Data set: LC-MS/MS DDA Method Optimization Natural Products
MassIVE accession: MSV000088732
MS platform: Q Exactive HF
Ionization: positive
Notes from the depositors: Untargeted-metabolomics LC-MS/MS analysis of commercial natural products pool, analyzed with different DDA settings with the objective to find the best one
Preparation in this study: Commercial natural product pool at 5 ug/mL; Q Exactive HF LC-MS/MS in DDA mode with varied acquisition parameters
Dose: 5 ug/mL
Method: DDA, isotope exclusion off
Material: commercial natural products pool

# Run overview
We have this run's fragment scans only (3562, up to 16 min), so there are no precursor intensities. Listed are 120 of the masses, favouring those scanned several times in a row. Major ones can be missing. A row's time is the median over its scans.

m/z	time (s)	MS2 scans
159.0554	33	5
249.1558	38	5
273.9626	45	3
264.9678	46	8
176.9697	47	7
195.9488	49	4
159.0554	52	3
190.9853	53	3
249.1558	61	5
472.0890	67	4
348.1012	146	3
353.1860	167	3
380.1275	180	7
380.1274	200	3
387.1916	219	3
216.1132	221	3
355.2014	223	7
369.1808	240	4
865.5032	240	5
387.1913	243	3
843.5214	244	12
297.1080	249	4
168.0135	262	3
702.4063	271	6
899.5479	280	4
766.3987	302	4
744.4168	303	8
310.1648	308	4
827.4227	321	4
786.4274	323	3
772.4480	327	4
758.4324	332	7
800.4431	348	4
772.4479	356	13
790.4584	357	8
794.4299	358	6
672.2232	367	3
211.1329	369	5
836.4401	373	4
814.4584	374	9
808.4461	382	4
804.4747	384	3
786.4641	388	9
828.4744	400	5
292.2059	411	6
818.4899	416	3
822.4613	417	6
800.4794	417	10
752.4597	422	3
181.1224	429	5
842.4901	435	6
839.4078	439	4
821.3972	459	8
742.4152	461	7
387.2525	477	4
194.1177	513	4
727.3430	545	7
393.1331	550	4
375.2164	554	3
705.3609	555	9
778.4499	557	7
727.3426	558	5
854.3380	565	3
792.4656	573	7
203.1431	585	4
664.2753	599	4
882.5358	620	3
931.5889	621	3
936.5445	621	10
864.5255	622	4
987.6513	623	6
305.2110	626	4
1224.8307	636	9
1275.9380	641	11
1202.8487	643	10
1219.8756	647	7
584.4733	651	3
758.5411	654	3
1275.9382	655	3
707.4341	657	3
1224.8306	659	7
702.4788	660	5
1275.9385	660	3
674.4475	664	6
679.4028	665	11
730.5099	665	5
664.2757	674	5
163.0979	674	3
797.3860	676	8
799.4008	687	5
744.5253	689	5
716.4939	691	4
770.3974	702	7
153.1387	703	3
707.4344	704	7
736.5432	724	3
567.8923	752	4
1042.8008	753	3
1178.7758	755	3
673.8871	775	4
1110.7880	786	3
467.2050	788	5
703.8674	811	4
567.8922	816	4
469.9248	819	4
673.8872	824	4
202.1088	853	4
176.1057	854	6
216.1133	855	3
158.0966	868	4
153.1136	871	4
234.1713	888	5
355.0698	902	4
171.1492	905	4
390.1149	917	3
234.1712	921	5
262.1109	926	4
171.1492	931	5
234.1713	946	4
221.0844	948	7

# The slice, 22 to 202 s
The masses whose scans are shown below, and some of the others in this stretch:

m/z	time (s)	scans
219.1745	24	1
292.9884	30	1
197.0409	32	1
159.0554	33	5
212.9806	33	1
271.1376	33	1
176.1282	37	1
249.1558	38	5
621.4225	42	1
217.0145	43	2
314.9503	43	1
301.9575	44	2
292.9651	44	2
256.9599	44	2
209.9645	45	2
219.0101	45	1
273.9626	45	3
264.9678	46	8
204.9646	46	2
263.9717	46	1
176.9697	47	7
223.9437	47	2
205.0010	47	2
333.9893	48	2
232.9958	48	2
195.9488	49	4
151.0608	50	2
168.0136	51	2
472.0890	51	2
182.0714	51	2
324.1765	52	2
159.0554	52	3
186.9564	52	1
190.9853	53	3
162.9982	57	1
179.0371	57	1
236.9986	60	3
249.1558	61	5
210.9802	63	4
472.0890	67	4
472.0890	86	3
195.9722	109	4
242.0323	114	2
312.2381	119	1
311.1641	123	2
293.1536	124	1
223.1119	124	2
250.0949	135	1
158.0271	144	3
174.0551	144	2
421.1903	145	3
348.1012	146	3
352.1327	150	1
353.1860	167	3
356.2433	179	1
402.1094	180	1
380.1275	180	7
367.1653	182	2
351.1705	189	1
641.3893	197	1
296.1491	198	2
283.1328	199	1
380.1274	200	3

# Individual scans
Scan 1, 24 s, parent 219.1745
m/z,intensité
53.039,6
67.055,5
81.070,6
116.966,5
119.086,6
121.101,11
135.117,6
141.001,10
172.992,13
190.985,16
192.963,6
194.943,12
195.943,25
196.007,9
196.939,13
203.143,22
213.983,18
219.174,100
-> Best ion formula, uncertain: C15H23O+. The call may need more than this one scan.

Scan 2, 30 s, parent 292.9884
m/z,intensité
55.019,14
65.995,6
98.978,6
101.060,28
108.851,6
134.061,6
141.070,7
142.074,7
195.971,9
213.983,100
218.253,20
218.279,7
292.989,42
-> Likely inorganic or metal-containing ion. Confidence 0.80.

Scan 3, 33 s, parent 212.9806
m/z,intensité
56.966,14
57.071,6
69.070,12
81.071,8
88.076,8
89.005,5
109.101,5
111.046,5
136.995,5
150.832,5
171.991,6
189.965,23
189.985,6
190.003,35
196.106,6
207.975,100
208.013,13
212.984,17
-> No formula scored well. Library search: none.

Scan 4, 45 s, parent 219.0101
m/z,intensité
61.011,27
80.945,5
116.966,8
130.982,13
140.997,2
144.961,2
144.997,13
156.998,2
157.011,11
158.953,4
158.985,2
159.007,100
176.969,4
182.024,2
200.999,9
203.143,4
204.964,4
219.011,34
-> Formula candidates: C6H8ClN4OS+, score 0.11. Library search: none.

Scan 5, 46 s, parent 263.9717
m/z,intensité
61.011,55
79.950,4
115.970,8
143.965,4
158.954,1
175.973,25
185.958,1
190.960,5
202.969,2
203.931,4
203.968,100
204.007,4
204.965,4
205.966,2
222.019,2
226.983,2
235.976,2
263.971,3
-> Likely inorganic or metal-containing ion. Confidence 0.80.

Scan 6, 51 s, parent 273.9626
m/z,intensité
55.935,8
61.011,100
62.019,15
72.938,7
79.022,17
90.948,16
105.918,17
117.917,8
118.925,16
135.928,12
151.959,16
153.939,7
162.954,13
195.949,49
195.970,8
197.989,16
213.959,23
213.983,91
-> Likely inorganic or metal-containing ion. Confidence 0.80.

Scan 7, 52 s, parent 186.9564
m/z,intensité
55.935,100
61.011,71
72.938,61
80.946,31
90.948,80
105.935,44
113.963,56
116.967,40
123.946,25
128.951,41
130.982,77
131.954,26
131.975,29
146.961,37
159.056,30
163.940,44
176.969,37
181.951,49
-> Likely inorganic or metal-containing ion. Confidence 0.80.

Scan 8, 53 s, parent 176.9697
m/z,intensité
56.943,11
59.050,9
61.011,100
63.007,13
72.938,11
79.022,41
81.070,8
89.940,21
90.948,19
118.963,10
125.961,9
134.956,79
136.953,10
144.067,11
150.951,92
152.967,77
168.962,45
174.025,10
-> Likely inorganic or metal-containing ion. Confidence 0.80.

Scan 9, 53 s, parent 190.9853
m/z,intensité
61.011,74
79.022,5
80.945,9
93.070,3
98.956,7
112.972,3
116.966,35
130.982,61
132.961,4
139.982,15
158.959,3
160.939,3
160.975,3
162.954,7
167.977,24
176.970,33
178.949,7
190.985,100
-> Likely inorganic or metal-containing ion. Confidence 0.80.

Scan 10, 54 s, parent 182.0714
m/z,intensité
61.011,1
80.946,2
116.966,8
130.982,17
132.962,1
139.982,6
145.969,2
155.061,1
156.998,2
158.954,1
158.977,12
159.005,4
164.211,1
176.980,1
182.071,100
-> Likely inorganic or metal-containing ion. Confidence 0.80.

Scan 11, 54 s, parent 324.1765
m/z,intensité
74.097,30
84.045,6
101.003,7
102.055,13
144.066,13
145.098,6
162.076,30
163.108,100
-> C12H26N3O7+; most likely C12H25N3O7 as [M+H]+. No structure assigned. Confidence 0.98.

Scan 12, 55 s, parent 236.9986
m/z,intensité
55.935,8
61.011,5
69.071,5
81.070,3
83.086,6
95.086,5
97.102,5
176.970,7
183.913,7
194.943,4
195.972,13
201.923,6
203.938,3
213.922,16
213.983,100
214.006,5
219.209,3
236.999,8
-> Likely inorganic or metal-containing ion. Confidence 0.80.

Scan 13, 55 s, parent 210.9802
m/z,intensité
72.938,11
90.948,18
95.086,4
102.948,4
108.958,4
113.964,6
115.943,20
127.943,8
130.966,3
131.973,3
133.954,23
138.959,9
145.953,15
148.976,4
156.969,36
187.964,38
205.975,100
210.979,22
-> Likely inorganic or metal-containing ion. Confidence 0.80.

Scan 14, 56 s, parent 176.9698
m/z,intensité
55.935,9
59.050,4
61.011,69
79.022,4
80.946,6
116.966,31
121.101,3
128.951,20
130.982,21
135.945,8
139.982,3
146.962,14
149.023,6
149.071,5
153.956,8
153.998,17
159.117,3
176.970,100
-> Likely inorganic or metal-containing ion. Confidence 0.80.

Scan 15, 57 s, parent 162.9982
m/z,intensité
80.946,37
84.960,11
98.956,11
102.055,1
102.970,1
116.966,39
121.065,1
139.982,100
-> Likely inorganic or metal-containing ion. Confidence 0.80.

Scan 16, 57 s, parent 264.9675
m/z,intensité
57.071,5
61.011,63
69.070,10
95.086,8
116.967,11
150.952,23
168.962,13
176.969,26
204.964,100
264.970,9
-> Likely inorganic or metal-containing ion. Confidence 0.80.

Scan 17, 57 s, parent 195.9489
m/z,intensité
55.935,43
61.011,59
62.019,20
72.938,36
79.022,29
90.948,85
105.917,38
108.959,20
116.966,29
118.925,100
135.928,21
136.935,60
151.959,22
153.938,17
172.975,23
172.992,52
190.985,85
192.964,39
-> Likely inorganic or metal-containing ion. Confidence 0.80.

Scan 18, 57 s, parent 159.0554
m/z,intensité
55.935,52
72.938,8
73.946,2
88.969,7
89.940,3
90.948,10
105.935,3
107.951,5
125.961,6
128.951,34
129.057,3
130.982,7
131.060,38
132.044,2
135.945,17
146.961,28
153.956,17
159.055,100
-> Neutral losses: CO to 131.060. Fragments with one fitting formula: 131.060 C8H7N2+. No formula scored well. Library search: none.

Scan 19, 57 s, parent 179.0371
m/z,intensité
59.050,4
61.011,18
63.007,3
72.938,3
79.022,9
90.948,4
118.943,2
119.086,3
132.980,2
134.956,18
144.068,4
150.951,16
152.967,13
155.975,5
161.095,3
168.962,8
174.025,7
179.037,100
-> No formula scored well. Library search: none.

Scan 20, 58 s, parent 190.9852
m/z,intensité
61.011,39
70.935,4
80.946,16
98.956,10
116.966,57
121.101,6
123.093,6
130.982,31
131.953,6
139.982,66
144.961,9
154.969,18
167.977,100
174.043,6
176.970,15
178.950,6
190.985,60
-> Likely inorganic or metal-containing ion. Confidence 0.80.

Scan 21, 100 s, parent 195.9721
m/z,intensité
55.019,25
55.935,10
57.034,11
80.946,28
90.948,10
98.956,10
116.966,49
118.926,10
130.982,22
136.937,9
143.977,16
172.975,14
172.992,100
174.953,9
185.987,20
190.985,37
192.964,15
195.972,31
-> Likely inorganic or metal-containing ion. Confidence 0.80.

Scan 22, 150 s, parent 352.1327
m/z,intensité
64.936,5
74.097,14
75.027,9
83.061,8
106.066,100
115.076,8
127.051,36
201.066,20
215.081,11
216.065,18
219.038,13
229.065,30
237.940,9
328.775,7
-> Level 4: C16H21N3O4S | [M+H]+.

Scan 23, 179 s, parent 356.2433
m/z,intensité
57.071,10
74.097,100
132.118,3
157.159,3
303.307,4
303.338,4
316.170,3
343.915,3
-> Composition C19H34NO5+; not identified further. Confidence 0.99.

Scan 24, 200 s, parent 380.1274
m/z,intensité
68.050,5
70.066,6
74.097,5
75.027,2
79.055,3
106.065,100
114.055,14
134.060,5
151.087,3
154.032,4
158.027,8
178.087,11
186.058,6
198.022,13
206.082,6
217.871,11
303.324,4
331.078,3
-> C17H22N3O5S+; most likely C17H21N3O5S as [M+H]+. No structure assigned. Confidence 0.94. Likely class: Carboxylic acids and derivatives.
Structure candidates for C17H21N3O5S [M+H]+, most likely first: 7% COC(=O)C(NC(=O)C(N)c1ccccc1)C1NC(C(=O)O)=C(C)CS1 (in silico); 6% COC1(NC(=O)C(N)c2ccccc2)C(=O)N2C(C(=O)O)C(C)(C)SC21; 87% something else

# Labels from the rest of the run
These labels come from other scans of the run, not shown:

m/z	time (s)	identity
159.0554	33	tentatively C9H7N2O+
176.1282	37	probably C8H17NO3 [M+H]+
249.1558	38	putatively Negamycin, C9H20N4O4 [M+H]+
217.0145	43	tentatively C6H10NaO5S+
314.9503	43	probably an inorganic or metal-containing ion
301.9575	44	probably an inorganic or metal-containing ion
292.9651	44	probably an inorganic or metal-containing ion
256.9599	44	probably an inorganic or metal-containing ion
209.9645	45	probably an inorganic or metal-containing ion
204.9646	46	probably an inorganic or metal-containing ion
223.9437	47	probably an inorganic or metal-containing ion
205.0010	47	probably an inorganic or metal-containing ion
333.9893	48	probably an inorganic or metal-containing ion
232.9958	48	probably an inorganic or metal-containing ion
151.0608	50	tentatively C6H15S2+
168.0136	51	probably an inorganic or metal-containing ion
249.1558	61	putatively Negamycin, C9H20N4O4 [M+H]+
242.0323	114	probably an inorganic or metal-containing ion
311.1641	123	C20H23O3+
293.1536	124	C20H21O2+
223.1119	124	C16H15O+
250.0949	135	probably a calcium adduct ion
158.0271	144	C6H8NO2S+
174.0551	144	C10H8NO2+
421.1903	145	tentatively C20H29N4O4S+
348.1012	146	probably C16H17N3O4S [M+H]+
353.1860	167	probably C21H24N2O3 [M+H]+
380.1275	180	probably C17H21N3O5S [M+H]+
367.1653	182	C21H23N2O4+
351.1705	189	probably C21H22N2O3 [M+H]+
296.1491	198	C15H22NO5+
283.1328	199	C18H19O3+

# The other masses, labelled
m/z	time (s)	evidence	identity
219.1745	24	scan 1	tentatively C15H23O+
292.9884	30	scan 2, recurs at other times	probably an inorganic or metal-containing ion (perhaps background, or a peak's tail)
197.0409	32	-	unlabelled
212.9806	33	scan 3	unlabelled
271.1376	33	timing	probably [M+Na]+ of the molecule that gives 249.1558 (putatively Negamycin)
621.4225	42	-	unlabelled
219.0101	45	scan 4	unlabelled
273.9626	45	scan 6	probably an inorganic or metal-containing ion
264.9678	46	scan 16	probably an inorganic or metal-containing ion
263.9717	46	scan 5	probably an inorganic or metal-containing ion
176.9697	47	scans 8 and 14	probably an inorganic or metal-containing ion
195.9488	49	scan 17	probably an inorganic or metal-containing ion
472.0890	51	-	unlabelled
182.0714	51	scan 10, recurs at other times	probably an inorganic or metal-containing ion (perhaps background, or a peak's tail)
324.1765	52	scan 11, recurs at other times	probably C12H25N3O7 [M+H]+ (perhaps background, or a peak's tail)
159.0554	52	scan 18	unlabelled
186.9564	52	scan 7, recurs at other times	probably an inorganic or metal-containing ion (perhaps background, or a peak's tail)
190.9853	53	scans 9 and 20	probably an inorganic or metal-containing ion
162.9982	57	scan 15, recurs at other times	probably an inorganic or metal-containing ion (perhaps background, or a peak's tail)
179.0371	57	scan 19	unlabelled
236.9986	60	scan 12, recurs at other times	probably an inorganic or metal-containing ion (perhaps background, or a peak's tail)
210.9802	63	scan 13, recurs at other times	probably an inorganic or metal-containing ion (perhaps background, or a peak's tail)
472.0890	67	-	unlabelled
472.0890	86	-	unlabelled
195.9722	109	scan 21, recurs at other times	probably an inorganic or metal-containing ion (perhaps background, or a peak's tail)
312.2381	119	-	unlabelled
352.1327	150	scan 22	probably C16H21N3O4S [M+H]+
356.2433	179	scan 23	C19H34NO5+
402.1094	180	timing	probably [M+Na]+ of the molecule that gives 380.1275 (C17H21N3O5S)
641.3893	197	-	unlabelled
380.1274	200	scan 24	probably C17H21N3O5S [M+H]+

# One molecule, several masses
- At 38 s, 2 masses probably come from one molecule, putatively Negamycin (C9H20N4O4): 249.1558 [M+H]+ and 271.1376 [M+Na]+.
- At 180 s, 2 masses probably come from one molecule, C17H21N3O5S: 380.1275 [M+H]+ and 402.1094 [M+Na]+.